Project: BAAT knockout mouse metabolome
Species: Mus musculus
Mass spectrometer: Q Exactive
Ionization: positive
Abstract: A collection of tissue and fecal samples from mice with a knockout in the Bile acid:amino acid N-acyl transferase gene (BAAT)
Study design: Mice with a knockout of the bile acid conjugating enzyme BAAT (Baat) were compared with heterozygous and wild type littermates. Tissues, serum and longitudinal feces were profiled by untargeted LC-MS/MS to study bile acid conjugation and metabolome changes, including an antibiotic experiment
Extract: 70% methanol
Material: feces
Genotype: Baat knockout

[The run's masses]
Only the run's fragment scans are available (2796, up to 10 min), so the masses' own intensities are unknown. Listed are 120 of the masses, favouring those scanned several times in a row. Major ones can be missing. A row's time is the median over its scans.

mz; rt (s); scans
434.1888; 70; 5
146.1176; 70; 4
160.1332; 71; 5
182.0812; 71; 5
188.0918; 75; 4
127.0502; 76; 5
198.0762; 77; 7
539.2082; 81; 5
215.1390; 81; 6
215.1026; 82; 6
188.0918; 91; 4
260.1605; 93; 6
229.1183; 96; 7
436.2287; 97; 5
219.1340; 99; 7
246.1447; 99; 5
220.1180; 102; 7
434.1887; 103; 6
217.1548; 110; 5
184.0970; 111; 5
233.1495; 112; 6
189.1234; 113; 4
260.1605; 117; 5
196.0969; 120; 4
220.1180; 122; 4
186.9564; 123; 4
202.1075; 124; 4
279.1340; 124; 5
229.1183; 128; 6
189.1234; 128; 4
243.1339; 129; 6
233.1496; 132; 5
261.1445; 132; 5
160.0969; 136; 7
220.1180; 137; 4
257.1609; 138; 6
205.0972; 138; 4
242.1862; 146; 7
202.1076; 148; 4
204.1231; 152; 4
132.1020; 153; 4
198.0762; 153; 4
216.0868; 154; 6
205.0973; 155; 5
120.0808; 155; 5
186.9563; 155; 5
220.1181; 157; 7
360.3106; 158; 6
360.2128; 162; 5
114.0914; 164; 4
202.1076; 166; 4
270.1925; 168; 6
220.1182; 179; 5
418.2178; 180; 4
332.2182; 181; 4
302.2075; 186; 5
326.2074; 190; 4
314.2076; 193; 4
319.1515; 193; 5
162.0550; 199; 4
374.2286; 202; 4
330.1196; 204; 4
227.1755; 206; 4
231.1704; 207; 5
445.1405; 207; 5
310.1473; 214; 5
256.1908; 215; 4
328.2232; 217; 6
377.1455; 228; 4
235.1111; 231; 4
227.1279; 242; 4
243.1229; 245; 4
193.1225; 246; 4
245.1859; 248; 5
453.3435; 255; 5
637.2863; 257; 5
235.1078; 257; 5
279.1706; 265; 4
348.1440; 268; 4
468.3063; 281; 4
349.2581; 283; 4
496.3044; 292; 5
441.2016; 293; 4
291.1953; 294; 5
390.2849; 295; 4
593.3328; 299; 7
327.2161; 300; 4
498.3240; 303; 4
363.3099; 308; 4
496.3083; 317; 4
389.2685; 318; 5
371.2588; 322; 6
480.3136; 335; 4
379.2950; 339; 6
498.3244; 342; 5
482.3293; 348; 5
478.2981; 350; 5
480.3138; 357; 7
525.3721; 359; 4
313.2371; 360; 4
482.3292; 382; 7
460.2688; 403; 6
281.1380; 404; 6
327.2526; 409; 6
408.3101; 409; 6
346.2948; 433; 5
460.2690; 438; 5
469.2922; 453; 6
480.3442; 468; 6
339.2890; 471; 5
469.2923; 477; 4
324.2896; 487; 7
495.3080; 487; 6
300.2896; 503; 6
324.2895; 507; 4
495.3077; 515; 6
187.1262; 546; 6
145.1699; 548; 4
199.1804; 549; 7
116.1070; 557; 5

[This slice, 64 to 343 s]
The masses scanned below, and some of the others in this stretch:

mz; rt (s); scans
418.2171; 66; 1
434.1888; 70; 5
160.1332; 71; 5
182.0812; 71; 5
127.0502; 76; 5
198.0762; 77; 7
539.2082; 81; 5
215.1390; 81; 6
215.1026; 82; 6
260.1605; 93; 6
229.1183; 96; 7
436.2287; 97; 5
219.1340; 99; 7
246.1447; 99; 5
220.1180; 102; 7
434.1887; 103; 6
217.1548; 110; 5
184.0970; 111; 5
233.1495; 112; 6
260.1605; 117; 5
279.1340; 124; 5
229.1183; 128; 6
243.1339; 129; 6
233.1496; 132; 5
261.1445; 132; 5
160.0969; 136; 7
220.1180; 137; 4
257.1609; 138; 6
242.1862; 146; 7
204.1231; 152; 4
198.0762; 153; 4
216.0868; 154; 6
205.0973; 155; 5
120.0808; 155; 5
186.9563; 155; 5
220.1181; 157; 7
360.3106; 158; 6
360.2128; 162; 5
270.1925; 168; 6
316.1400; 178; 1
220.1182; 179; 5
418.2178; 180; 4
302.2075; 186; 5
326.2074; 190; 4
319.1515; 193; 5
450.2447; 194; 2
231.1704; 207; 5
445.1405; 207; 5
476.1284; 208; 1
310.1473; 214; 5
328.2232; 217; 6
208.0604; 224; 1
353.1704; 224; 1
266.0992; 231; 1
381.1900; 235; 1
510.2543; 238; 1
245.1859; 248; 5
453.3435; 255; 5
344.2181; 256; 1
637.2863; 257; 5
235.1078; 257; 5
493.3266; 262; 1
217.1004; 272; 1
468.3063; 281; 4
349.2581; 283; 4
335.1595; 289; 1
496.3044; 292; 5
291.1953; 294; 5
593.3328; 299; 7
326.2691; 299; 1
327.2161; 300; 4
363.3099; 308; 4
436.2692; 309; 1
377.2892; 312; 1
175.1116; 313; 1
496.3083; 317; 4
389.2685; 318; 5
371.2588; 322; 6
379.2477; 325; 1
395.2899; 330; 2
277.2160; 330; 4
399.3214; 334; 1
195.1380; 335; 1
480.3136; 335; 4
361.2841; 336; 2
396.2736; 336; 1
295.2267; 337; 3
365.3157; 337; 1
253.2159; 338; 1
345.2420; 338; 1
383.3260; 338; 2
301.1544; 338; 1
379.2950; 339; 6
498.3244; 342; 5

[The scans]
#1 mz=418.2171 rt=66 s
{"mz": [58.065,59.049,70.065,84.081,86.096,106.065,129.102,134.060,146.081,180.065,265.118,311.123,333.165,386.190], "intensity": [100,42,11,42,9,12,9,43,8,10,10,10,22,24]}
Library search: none. No formula scored well. Mass differences fit CH4O to 386.190. Low-mass fragments fit 146.081 C6H12NO3+, 129.102 C6H13N2O+, 106.065 C7H8N+, 86.096 C5H12N+, 84.081 C5H10N+, 70.065 C4H8N+, 59.049 C3H7O+, 58.065 C3H8N+. Often a marker: 84.081 (lysine or pipecolate immonium); isomers are possible.

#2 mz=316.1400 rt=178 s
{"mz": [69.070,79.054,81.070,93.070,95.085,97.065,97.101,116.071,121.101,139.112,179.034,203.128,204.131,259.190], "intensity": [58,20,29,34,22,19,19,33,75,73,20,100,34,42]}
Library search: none. Tentative formulas, best first: C14H22NO7+, score 0.14. Low-mass fragments fit 139.112 C9H15O+, 121.101 C9H13+, 116.071 C5H10NO2+, 97.101 C7H13+, 97.065 C6H9O+, 95.085 C7H11+, 93.070 C7H9+, 81.070 C6H9+, 79.054 C6H7+, 69.070 C5H9+.

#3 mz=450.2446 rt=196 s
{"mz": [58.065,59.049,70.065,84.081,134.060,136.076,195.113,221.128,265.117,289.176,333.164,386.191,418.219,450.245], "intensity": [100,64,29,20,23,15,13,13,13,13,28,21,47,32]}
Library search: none. Tentative formulas, best first: C19H36N3O9+, score 0.21. Mass differences fit CH4O to 418.219. Low-mass fragments fit 136.076 C8H10NO+, 84.081 C5H10N+, 70.065 C4H8N+, 59.049 C3H7O+, 58.065 C3H8N+. Often a marker: 136.076 (tyrosine immonium), 84.081 (lysine or pipecolate immonium), 70.065 (proline immonium); isomers are possible.

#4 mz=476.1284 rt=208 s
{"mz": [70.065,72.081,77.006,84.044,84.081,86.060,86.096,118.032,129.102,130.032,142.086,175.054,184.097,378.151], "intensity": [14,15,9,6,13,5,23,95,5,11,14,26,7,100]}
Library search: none. No formula scored well. Mass differences fit H3PO4 to 378.151. Low-mass fragments fit 142.086 C7H12NO2+, 86.096 C5H12N+, 86.060 C4H8NO+, 84.081 C5H10N+, 84.044 C4H6NO+, 72.081 C4H10N+, 70.065 C4H8N+. Often a marker: 86.096 (leucine or isoleucine immonium); isomers are possible.

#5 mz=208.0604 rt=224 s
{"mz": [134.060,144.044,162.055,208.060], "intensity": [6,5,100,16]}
Ion C10H10NO4+, likely [M+H]+ of C10H9NO4; structure open. Confidence 0.97.
Structure candidates for C10H9NO4 [M+H]+, most likely first:
- 0.14 2-(7-hydroxy-2-oxo-1,3-dihydroindol-3-yl)acetic acid, O=C(O)CC1C(=O)Nc2c(O)cccc21
- 0.05 2-(6-hydroxy-2-oxo-1,3-dihydroindol-3-yl)acetic acid, O=C(O)CC1C(=O)Nc2cc(O)ccc21
- 0.03 2-(5-hydroxy-2-oxo-1,3-dihydroindol-3-yl)acetic acid, O=C(O)CC1C(=O)Nc2ccc(O)cc21 (in silico)
- 0.78 other
Peak formulas, by exact mass:
- 134.060 = C8H8NO+ (loss of C2H2O3)
- 144.044 = C9H6NO+ (loss of CH2O2 + H2O)
- 162.055 = C9H8NO2+ (loss of CH2O2)
- 208.060 = C10H10NO4+ precursor

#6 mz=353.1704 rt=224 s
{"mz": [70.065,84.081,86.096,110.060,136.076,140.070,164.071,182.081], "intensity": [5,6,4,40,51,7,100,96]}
Ion C17H25N2O6+; neutral C17H24N2O6, RDBE 7; structure open.
Peak formulas, by exact mass:
- 70.065 = C4H8N+
- 84.081 = C5H10N+
- 110.060 = C6H8NO+
- 136.076 = C8H10NO+
- 140.070 = C7H10NO2+
- 164.071 = C9H10NO2+ (loss of C8H15NO4)
- 182.081 = C9H12NO3+ (loss of C8H13NO3)

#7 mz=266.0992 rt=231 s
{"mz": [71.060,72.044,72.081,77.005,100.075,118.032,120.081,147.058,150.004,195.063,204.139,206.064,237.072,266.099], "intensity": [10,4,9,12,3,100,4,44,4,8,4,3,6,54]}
Ion C9H20N3O2S2+, likely [M+H]+ of C9H19N3O2S2; structure open. Confidence 0.94.
Structure candidates for C9H19N3O2S2 [M+H]+, most likely first:
- 0.21 CC(=O)NCCSSCCNC(=O)CCN (in silico)
- 0.79 other
Peak formulas, by exact mass:
- 71.060 = C3H7N2+ (loss of C6H13NO2S2)
- 72.081 = C4H10N+ (loss of C5H10N2O2S2)
- 77.005 = C2H5OS+ (loss of C7H15N3OS)
- 118.032 = C4H8NOS+ (loss of C5H12N2OS)
- 120.081 = C8H10N+
- 147.058 = C5H11N2OS+ (loss of C4H9NOS)
- 150.004 = C4H8NOS2+ (loss of C5H12N2O)
- 195.063 = C6H15N2OS2+ (loss of C3H5NO)
- 237.072 = C8H17N2O2S2+ (loss of CH3N)
- 266.099 = C9H20N3O2S2+ precursor

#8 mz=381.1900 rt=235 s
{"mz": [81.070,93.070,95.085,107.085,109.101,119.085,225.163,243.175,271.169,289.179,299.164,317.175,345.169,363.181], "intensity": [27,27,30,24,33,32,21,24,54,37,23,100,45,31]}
Ion C20H29O7+; neutral C20H28O7, RDBE 7; structure open.
Peak formulas, by exact mass:
- 81.070 = C6H9+
- 93.070 = C7H9+
- 95.085 = C7H11+
- 107.085 = C8H11+
- 109.101 = C8H13+
- 119.085 = C9H11+
- 225.163 = C17H21+ (loss of C3H8O7)
- 243.175 = C17H23O+ (loss of C3H6O6)
- 271.169 = C18H23O2+ (loss of C2H6O5)
- 289.179 = C18H25O3+ (loss of C2H4O4)
- 299.164 = C19H23O3+
- 317.175 = C19H25O4+ (loss of CH2O2 + H2O)
- 345.169 = C20H25O5+ (loss of 2 H2O)

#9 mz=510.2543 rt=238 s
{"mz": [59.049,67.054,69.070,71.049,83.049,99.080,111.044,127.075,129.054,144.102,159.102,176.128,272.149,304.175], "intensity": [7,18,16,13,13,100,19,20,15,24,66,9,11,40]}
The ion is best explained as C22H40NO12+.
Peak formulas, by exact mass:
- 59.049 = C3H7O+
- 67.054 = C5H7+
- 69.070 = C5H9+
- 71.049 = C4H7O+
- 83.049 = C5H7O+
- 99.080 = C6H11O+
- 111.044 = C6H7O2+
- 127.075 = C7H11O2+
- 129.054 = C6H9O3+
- 159.102 = C8H15O3+
- 176.128 = C8H18NO3+
- 272.149 = C13H22NO5+
- 304.175 = C14H26NO6+

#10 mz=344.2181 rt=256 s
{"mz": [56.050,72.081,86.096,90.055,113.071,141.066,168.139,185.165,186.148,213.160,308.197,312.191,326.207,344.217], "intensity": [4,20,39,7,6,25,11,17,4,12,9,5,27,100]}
Ion C16H30N3O5+, likely [M+H]+ of C16H29N3O5; structure open. Confidence 0.72.
Peak formulas, by exact mass:
- 56.050 = C3H6N+
- 72.081 = C4H10N+
- 86.096 = C5H12N+
- 90.055 = C3H8NO2+
- 113.071 = C5H9N2O+
- 141.066 = C6H9N2O2+
- 168.139 = C10H18NO+ (loss of C6H12N2O4)
- 185.165 = C10H21N2O+ (loss of C6H9NO4)
- 186.148 = C10H20NO2+ (loss of C6H10N2O3)
- 213.160 = C11H21N2O2+ (loss of C5H9NO3)
- 308.197 = C16H26N3O3+ (loss of 2 H2O)
- 312.191 = C15H26N3O4+ (loss of CH4O)
- 326.207 = C16H28N3O4+ (loss of H2O)
- 344.217 = C16H30N3O5+ precursor

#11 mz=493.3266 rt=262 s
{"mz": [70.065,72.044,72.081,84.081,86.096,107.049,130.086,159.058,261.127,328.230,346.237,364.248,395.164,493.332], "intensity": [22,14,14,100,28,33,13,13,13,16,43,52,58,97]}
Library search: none. No formula scored well. Low-mass fragments fit 107.049 C7H7O+, 86.096 C5H12N+, 84.081 C5H10N+, 72.081 C4H10N+, 72.044 C3H6NO+, 70.065 C4H8N+. Often a marker: 86.096 (leucine or isoleucine immonium), 84.081 (lysine or pipecolate immonium), 70.065 (proline immonium); isomers are possible.

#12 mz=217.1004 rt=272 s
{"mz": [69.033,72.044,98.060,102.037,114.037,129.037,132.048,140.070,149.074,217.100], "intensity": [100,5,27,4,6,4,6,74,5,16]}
Best ion formula, uncertain: C9H17N2O2S+. Confidence 0.84.
Peak formulas, by exact mass:
- 69.033 = C4H5O+ (loss of C5H12N2OS)
- 72.044 = C3H6NO+ (loss of C6H11NOS)
- 98.060 = C5H8NO+ (loss of C4H9NOS)
- 102.037 = C4H8NS+ (loss of C5H9NO2)
- 114.037 = C5H8NS+ (loss of C4H9NO2)
- 132.048 = C5H10NOS+ (loss of C4H7NO)
- 140.070 = C7H10NO2+ (loss of C2H7NS)
- 149.074 = C5H13N2OS+ (loss of C4H4O)
- 217.100 = C9H17N2O2S+ precursor

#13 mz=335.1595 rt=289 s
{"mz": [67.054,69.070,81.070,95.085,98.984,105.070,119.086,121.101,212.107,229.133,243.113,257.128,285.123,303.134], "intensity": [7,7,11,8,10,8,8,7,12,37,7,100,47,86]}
Ion C17H23N2O5+, likely [M+H]+ of C17H22N2O5; structure open. Confidence 0.94.
Peak formulas, by exact mass:
- 67.054 = C5H7+
- 69.070 = C5H9+
- 81.070 = C6H9+
- 95.085 = C7H11+
- 105.070 = C8H9+
- 119.086 = C9H11+
- 121.101 = C9H13+
- 212.107 = C14H14NO+ (loss of C3H9NO4)
- 229.133 = C14H17N2O+ (loss of C3H6O4)
- 243.113 = C14H15N2O2+ (loss of C3H8O3)
- 257.128 = C15H17N2O2+ (loss of C2H6O3)
- 285.123 = C16H17N2O3+
- 303.134 = C16H19N2O4+ (loss of CH4O)

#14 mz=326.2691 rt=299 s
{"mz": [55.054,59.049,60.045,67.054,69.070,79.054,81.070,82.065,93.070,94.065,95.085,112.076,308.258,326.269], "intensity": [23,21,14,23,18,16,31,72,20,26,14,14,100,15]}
The ion is C19H36NO3+. Confidence 1.00.
Peak formulas, by exact mass:
- 55.054 = C4H7+
- 59.049 = C3H7O+
- 60.045 = C2H6NO+
- 67.054 = C5H7+
- 69.070 = C5H9+
- 79.054 = C6H7+
- 81.070 = C6H9+
- 82.065 = C5H8N+
- 93.070 = C7H9+
- 94.065 = C6H8N+
- 95.085 = C7H11+
- 112.076 = C6H10NO+
- 308.258 = C19H34NO2+ (loss of H2O)
- 326.269 = C19H36NO3+ precursor

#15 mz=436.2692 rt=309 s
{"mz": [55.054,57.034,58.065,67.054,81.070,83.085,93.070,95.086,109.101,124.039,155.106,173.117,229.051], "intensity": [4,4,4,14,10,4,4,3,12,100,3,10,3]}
The ion is best explained as C24H38NO6+.
Peak formulas, by exact mass:
- 55.054 = C4H7+
- 67.054 = C5H7+
- 81.070 = C6H9+
- 109.101 = C8H13+
- 173.117 = C9H17O3+

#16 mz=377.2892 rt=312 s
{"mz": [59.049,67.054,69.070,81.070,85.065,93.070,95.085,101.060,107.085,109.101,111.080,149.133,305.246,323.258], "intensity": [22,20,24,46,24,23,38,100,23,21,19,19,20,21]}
Ion C20H41O6+, likely [M+H]+ of C20H40O6; structure open. Confidence 0.93.
Peak formulas, by exact mass:
- 59.049 = C3H7O+
- 67.054 = C5H7+
- 69.070 = C5H9+
- 81.070 = C6H9+
- 85.065 = C5H9O+
- 93.070 = C7H9+
- 95.085 = C7H11+
- 101.060 = C5H9O2+
- 107.085 = C8H11+
- 109.101 = C8H13+
- 111.080 = C7H11O+
- 149.133 = C11H17+
- 305.246 = C20H33O2+
- 323.258 = C20H35O3+ (loss of 3 H2O)

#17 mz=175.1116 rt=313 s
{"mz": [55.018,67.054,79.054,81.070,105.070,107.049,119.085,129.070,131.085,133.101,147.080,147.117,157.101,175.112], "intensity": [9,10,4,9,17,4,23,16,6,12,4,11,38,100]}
The ion is C12H15O+. May be an in-source fragment. Confidence 1.00.
Peak formulas, by exact mass:
- 55.018 = C3H3O+ (loss of C9H12)
- 67.054 = C5H7+ (loss of C7H8O)
- 79.054 = C6H7+ (loss of C6H8O)
- 81.070 = C6H9+ (loss of C6H6O)
- 105.070 = C8H9+ (loss of C4H6O)
- 107.049 = C7H7O+ (loss of C5H8)
- 119.085 = C9H11+ (loss of C3H4O)
- 129.070 = C10H9+ (loss of C2H6O)
- 131.085 = C10H11+ (loss of C2H4O)
- 133.101 = C10H13+ (loss of C2H2O)
- 147.080 = C10H11O+ (loss of C2H4)
- 147.117 = C11H15+ (loss of CO)
- 157.101 = C12H13+ (loss of H2O)
- 175.112 = C12H15O+ precursor

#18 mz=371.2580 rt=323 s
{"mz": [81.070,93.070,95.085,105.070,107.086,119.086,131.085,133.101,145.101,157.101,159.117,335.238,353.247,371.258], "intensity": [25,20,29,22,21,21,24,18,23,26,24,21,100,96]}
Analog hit: Muricholic acid | CC(CCC(=O)O)C1CCC2C3C(O)C(O)C4CC(O)CCC4(C)C3CCC12C | [M+H-2H2O]+ | delta -2.0157 | -H2. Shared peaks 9, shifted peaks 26. That gives C24H35O3+. The link is tentative.
Peak formulas, by exact mass:
- 81.070 = C6H9+
- 93.070 = C7H9+
- 95.085 = C7H11+
- 105.070 = C8H9+
- 107.086 = C8H11+
- 119.086 = C9H11+
- 131.085 = C10H11+
- 133.101 = C10H13+
- 145.101 = C11H13+
- 157.101 = C12H13+
- 159.117 = C12H15+
- 353.247 = C24H33O2+ (loss of H2O)
- 371.258 = C24H35O3+ precursor

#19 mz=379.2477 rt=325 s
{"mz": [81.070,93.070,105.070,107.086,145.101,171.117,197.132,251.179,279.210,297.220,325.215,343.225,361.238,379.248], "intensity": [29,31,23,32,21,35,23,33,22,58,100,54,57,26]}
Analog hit: 3a-7,12-diketo-cholanic-acid | CC(CCC(=O)O)C1CCC2C3C(=O)CC4CC(O)CCC4(C)C3CC(=O)C12C | [M+H]+ | delta -26.0157 | -C2H2. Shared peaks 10, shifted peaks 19. Likely C22H34O5, observed as [M+H]+. The scaffold is a hypothesis.
Peak formulas, by exact mass:
- 81.070 = C6H9+
- 93.070 = C7H9+
- 105.070 = C8H9+
- 107.086 = C8H11+
- 145.101 = C11H13+
- 171.117 = C13H15+
- 197.132 = C15H17+
- 279.210 = C21H27+
- 297.220 = C21H29O+
- 325.215 = C22H29O2+ (loss of 3 H2O)
- 361.238 = C22H33O4+ (loss of H2O)
- 379.248 = C22H35O5+ precursor

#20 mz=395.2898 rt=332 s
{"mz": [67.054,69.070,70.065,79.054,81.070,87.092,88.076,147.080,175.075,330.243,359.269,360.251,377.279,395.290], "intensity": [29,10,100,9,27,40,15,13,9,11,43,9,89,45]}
The ion is C22H39N2O4+. Confidence 0.97.
Peak formulas, by exact mass:
- 67.054 = C5H7+
- 69.070 = C5H9+
- 70.065 = C4H8N+
- 79.054 = C6H7+
- 81.070 = C6H9+
- 87.092 = C4H11N2+
- 88.076 = C4H10NO+
- 147.080 = C10H11O+
- 175.075 = C11H11O2+
- 330.243 = C21H32NO2+
- 359.269 = C22H35N2O2+ (loss of 2 H2O)
- 377.279 = C22H37N2O3+ (loss of H2O)
- 395.290 = C22H39N2O4+ precursor

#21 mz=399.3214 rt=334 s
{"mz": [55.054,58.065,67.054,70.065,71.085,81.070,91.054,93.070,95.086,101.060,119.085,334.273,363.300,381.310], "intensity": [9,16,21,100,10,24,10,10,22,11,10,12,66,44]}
Ion C22H43N2O4+, likely [M+H]+ of C22H42N2O4; structure open. Confidence 0.90.
Peak formulas, by exact mass:
- 55.054 = C4H7+
- 58.065 = C3H8N+
- 67.054 = C5H7+
- 70.065 = C4H8N+
- 71.085 = C5H11+
- 81.070 = C6H9+
- 91.054 = C7H7+
- 93.070 = C7H9+
- 95.086 = C7H11+
- 101.060 = C5H9O2+
- 119.085 = C9H11+
- 334.273 = C21H36NO2+
- 363.300 = C22H39N2O2+ (loss of 2 H2O)
- 381.310 = C22H41N2O3+ (loss of H2O)

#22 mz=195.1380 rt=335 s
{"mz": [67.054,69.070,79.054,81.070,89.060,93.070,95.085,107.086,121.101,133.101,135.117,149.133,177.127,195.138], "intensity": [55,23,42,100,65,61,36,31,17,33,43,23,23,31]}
The ion is C12H19O2+. Confidence 1.00.
Peak formulas, by exact mass:
- 67.054 = C5H7+ (loss of C7H12O2)
- 69.070 = C5H9+ (loss of C7H10O2)
- 79.054 = C6H7+ (loss of C6H12O2)
- 81.070 = C6H9+ (loss of C6H10O2)
- 93.070 = C7H9+ (loss of C5H10O2)
- 95.085 = C7H11+ (loss of C5H8O2)
- 107.086 = C8H11+ (loss of C4H8O2)
- 121.101 = C9H13+ (loss of C3H6O2)
- 133.101 = C10H13+ (loss of C2H6O2)
- 135.117 = C10H15+ (loss of C2H4O2)
- 149.133 = C11H17+ (loss of CH2O2)
- 177.127 = C12H17O+ (loss of H2O)
- 195.138 = C12H19O2+ precursor

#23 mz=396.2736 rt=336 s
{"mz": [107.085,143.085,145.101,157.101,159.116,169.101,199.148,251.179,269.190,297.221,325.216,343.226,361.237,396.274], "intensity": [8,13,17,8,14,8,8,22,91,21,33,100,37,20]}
The ion is C22H38NO5+. Confidence 0.98. Class: Steroids and steroid derivatives.
Peak formulas, by exact mass:
- 107.085 = C8H11+
- 143.085 = C11H11+
- 145.101 = C11H13+
- 157.101 = C12H13+
- 159.116 = C12H15+
- 169.101 = C13H13+
- 199.148 = C15H19+
- 251.179 = C19H23+
- 269.190 = C19H25O+
- 297.221 = C21H29O+
- 325.216 = C22H29O2+
- 343.226 = C22H31O3+ (loss of 2 H2O + NH3)
- 361.237 = C22H33O4+ (loss of H2O + NH3)
- 396.274 = C22H38NO5+ precursor

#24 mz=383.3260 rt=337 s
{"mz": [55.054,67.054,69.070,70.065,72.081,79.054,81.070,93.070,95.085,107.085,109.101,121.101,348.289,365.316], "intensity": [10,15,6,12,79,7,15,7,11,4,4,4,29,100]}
Ion C22H43N2O3+, likely [M+H]+ of C22H42N2O3; structure open. Confidence 0.99.
Peak formulas, by exact mass:
- 55.054 = C4H7+
- 67.054 = C5H7+
- 69.070 = C5H9+
- 70.065 = C4H8N+
- 72.081 = C4H10N+
- 79.054 = C6H7+
- 81.070 = C6H9+
- 93.070 = C7H9+
- 95.085 = C7H11+
- 107.085 = C8H11+
- 109.101 = C8H13+
- 348.289 = C22H38NO2+ (loss of H2O + NH3)
- 365.316 = C22H41N2O2+ (loss of H2O)

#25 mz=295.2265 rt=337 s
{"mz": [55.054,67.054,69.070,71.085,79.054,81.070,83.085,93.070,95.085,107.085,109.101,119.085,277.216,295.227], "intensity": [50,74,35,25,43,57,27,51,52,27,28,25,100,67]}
The ion is C18H31O3+. Confidence 1.00.
Peak formulas, by exact mass:
- 55.054 = C4H7+
- 67.054 = C5H7+
- 69.070 = C5H9+
- 71.085 = C5H11+
- 79.054 = C6H7+
- 81.070 = C6H9+
- 83.085 = C6H11+
- 93.070 = C7H9+
- 95.085 = C7H11+
- 107.085 = C8H11+ (loss of C10H20O3)
- 109.101 = C8H13+ (loss of C10H18O3)
- 119.085 = C9H11+ (loss of C9H20O3)
- 277.216 = C18H29O2+ (loss of H2O)
- 295.227 = C18H31O3+ precursor

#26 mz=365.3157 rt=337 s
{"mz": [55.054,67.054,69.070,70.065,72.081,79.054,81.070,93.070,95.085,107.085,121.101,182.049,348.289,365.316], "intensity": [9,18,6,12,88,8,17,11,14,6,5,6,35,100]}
Appears at about the same time as scan 24, and together they fit one molecule, C22H42N2O3, as [M+H]+ there and [M+H-H2O]+ here. So this ion is probably C22H41N2O2+.
Peak formulas, by exact mass:
- 55.054 = C4H7+
- 67.054 = C5H7+
- 69.070 = C5H9+
- 70.065 = C4H8N+
- 72.081 = C4H10N+
- 79.054 = C6H7+
- 81.070 = C6H9+
- 93.070 = C7H9+
- 95.085 = C7H11+
- 107.085 = C8H11+
- 121.101 = C9H13+
- 348.289 = C22H38NO2+ (loss of NH3)
- 365.316 = C22H41N2O2+ precursor

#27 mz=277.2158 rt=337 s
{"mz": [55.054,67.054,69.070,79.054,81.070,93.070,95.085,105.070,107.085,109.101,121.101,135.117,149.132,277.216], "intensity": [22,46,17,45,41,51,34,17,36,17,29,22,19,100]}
The ion is C18H29O2+. Confidence 1.00.
Peak formulas, by exact mass:
- 55.054 = C4H7+
- 67.054 = C5H7+
- 69.070 = C5H9+
- 79.054 = C6H7+ (loss of C12H22O2)
- 81.070 = C6H9+ (loss of C12H20O2)
- 93.070 = C7H9+ (loss of C11H20O2)
- 95.085 = C7H11+ (loss of C11H18O2)
- 105.070 = C8H9+ (loss of C10H20O2)
- 107.085 = C8H11+ (loss of C10H18O2)
- 109.101 = C8H13+ (loss of C10H16O2)
- 121.101 = C9H13+ (loss of C9H16O2)
- 135.117 = C10H15+ (loss of C8H14O2)
- 149.132 = C11H17+ (loss of C7H12O2)
- 277.216 = C18H29O2+ precursor

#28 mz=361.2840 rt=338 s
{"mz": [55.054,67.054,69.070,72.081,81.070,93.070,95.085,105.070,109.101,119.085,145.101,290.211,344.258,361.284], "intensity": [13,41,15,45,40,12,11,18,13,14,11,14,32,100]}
Best ion formula, uncertain: C22H37N2O2+. Confidence 0.52.
Peak formulas, by exact mass:
- 55.054 = C4H7+
- 67.054 = C5H7+
- 69.070 = C5H9+
- 72.081 = C4H10N+
- 81.070 = C6H9+
- 93.070 = C7H9+
- 95.085 = C7H11+
- 105.070 = C8H9+
- 109.101 = C8H13+
- 119.085 = C9H11+
- 145.101 = C11H13+
- 290.211 = C18H28NO2+ (loss of C4H9N)
- 344.258 = C22H34NO2+ (loss of NH3)
- 361.284 = C22H37N2O2+ precursor

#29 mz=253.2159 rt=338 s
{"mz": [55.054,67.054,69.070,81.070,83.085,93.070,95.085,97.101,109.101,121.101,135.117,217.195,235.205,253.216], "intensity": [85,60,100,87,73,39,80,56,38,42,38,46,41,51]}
The ion is C16H29O2+. Confidence 1.00. Class: Fatty Acyls.
Peak formulas, by exact mass:
- 55.054 = C4H7+ (loss of C12H22O2)
- 67.054 = C5H7+ (loss of C11H22O2)
- 69.070 = C5H9+ (loss of C11H20O2)
- 81.070 = C6H9+ (loss of C10H20O2)
- 83.085 = C6H11+ (loss of C10H18O2)
- 93.070 = C7H9+ (loss of C9H20O2)
- 95.085 = C7H11+ (loss of C9H18O2)
- 97.101 = C7H13+ (loss of C9H16O2)
- 109.101 = C8H13+ (loss of C8H16O2)
- 121.101 = C9H13+ (loss of C7H16O2)
- 135.117 = C10H15+ (loss of C6H14O2)
- 217.195 = C16H25+ (loss of 2 H2O)
- 235.205 = C16H27O+ (loss of H2O)
- 253.216 = C16H29O2+ precursor

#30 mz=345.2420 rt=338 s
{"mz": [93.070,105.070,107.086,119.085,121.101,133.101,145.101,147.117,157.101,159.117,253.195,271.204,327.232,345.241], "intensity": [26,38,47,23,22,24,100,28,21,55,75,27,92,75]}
Level 3: related to the [M+H-H2O]+ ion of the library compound, CC1(C(=O)O)CCCC2(C)C1CCC13CC(CCC21)C1(CO)OC31, with +C2H4 (+28.0313 Da). 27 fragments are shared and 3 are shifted. That gives C22H33O3+. Treat the relationship as a lead only.
Peak formulas, by exact mass:
- 93.070 = C7H9+
- 105.070 = C8H9+
- 107.086 = C8H11+
- 119.085 = C9H11+
- 121.101 = C9H13+
- 133.101 = C10H13+
- 145.101 = C11H13+
- 147.117 = C11H15+ (loss of C11H18O3)
- 157.101 = C12H13+ (loss of C10H20O3)
- 159.117 = C12H15+ (loss of C10H18O3)
- 253.195 = C19H25+ (loss of C3H8O3)
- 327.232 = C22H31O2+ (loss of H2O)
- 345.241 = C22H33O3+ precursor

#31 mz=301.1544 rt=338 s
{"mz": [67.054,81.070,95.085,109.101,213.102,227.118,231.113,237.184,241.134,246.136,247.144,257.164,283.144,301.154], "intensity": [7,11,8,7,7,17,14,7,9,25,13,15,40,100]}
The ion is C17H21N2O3+. Confidence 0.99.
Peak formulas, by exact mass:
- 67.054 = C5H7+
- 81.070 = C6H9+
- 95.085 = C7H11+
- 109.101 = C8H13+ (loss of C9H8N2O3)
- 213.102 = C13H13N2O+ (loss of C4H8O2)
- 227.118 = C14H15N2O+ (loss of C3H6O2)
- 231.113 = C13H15N2O2+ (loss of C4H6O)
- 241.134 = C15H17N2O+ (loss of C2H4O2)
- 246.136 = C14H18N2O2+•
- 247.144 = C14H19N2O2+ (loss of C3H2O)
- 257.164 = C16H21N2O+ (loss of CO2)
- 283.144 = C17H19N2O2+ (loss of H2O)
- 301.154 = C17H21N2O3+ precursor

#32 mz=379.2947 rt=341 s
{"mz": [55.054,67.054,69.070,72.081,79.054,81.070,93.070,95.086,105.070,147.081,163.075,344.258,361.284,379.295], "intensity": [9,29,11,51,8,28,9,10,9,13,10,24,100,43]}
Ion C22H39N2O3+, likely [M+H]+ of C22H38N2O3; structure open. Confidence 0.74.
Peak formulas, by exact mass:
- 55.054 = C4H7+
- 67.054 = C5H7+
- 69.070 = C5H9+
- 72.081 = C4H10N+
- 79.054 = C6H7+
- 81.070 = C6H9+
- 93.070 = C7H9+
- 95.086 = C7H11+
- 105.070 = C8H9+
- 147.081 = C10H11O+
- 163.075 = C10H11O2+
- 344.258 = C22H34NO2+ (loss of H2O + NH3)
- 361.284 = C22H37N2O2+ (loss of H2O)
- 379.295 = C22H39N2O3+ precursor

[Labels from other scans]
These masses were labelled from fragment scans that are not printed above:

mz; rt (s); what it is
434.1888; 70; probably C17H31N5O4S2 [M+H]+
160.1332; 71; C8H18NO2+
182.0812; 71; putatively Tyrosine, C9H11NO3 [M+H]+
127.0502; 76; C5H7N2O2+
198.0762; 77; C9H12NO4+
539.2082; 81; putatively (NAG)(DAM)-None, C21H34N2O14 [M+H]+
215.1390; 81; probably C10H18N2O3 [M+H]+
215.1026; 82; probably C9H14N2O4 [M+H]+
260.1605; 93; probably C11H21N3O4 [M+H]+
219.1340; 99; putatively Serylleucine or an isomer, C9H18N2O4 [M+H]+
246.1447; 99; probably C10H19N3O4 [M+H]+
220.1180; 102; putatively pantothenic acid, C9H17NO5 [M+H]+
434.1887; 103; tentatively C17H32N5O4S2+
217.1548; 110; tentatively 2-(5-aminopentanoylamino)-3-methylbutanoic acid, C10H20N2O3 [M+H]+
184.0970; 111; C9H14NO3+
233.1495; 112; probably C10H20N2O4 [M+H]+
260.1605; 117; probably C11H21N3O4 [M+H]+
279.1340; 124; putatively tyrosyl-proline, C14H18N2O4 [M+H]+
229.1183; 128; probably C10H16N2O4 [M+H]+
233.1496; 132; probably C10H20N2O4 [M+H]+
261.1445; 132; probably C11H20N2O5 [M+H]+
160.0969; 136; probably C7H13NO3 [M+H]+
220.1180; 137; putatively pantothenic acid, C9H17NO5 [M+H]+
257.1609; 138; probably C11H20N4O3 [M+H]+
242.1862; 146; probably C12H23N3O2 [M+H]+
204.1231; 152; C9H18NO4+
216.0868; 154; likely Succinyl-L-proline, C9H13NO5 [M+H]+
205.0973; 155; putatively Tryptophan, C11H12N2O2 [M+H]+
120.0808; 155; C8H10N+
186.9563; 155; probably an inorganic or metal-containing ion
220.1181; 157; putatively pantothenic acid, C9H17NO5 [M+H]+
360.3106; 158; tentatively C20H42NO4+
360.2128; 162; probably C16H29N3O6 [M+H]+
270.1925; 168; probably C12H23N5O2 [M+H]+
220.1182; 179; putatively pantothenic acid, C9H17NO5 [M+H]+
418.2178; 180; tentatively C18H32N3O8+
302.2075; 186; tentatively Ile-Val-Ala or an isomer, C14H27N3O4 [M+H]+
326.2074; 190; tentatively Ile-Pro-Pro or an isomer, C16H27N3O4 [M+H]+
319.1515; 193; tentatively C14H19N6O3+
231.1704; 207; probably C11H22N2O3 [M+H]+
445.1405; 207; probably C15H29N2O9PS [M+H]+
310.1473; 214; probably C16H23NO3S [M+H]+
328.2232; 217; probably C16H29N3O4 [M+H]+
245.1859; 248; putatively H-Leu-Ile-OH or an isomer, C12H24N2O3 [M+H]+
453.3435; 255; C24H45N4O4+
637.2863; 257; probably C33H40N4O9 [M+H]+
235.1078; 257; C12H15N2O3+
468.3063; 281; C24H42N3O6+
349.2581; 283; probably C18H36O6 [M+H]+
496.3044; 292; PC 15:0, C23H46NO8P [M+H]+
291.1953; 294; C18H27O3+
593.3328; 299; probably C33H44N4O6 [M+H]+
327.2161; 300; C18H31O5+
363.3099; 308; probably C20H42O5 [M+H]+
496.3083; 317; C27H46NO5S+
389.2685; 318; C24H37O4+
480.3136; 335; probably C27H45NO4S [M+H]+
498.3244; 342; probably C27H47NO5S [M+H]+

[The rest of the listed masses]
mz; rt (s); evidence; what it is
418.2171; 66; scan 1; not assigned
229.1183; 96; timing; probably [M+H-NH3]+ of the molecule that gives 246.1447 (C10H19N3O4)
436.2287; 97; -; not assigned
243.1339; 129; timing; probably [M+H-H2O]+ of the molecule that gives 261.1445 (C11H20N2O5)
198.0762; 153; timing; probably [M+H-H2O]+ of the molecule that gives 216.0868 (likely Succinyl-L-proline)
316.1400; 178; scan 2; not assigned
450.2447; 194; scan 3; not assigned
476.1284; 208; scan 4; not assigned
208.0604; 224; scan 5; probably C10H9NO4 [M+H]+
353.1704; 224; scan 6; C17H25N2O6+
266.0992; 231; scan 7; probably C9H19N3O2S2 [M+H]+
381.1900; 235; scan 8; C20H29O7+
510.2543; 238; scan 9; C22H40NO12+
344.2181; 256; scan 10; probably C16H29N3O5 [M+H]+
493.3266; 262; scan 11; not assigned
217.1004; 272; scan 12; tentatively C9H17N2O2S+
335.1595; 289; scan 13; probably C17H22N2O5 [M+H]+
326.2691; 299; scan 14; C19H36NO3+
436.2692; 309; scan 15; C24H38NO6+
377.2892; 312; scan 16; probably C20H40O6 [M+H]+
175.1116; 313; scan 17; C12H15O+
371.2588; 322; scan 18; C24H35O3+
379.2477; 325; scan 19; probably C22H34O5 [M+H]+
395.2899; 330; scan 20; C22H39N2O4+
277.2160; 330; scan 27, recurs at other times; C18H29O2+ (perhaps background, or a peak's tail)
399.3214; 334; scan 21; probably C22H42N2O4 [M+H]+
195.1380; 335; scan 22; C12H19O2+
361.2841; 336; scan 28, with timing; probably [M+H-H2O]+ of the molecule that gives 379.2950 (C22H38N2O3)
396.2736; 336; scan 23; C22H38NO5+
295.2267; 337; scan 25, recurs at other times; C18H31O3+ (perhaps background, or a peak's tail)
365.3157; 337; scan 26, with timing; probably [M+H-H2O]+ of the molecule that gives 383.3260 (C22H42N2O3)
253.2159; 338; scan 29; C16H29O2+
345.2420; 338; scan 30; C22H33O3+
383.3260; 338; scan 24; probably C22H42N2O3 [M+H]+
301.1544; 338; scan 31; C17H21N2O3+
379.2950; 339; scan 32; probably C22H38N2O3 [M+H]+

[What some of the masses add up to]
- At 99 s, 2 masses probably come from one molecule, C10H19N3O4: 246.1447 [M+H]+ and 229.1183 [M+H-NH3]+.
- At 132 s, 2 masses probably come from one molecule, C11H20N2O5: 261.1445 [M+H]+ and 243.1339 [M+H-H2O]+.
- At 154 s, 2 masses probably come from one molecule, likely Succinyl-L-proline (C9H13NO5): 216.0868 [M+H]+ and 198.0762 [M+H-H2O]+.
- At 338 s, 2 masses probably come from one molecule, C22H42N2O3: 383.3260 [M+H]+ and 365.3157 [M+H-H2O]+.
- At 339 s, 2 masses probably come from one molecule, C22H38N2O3: 379.2950 [M+H]+ and 361.2841 [M+H-H2O]+.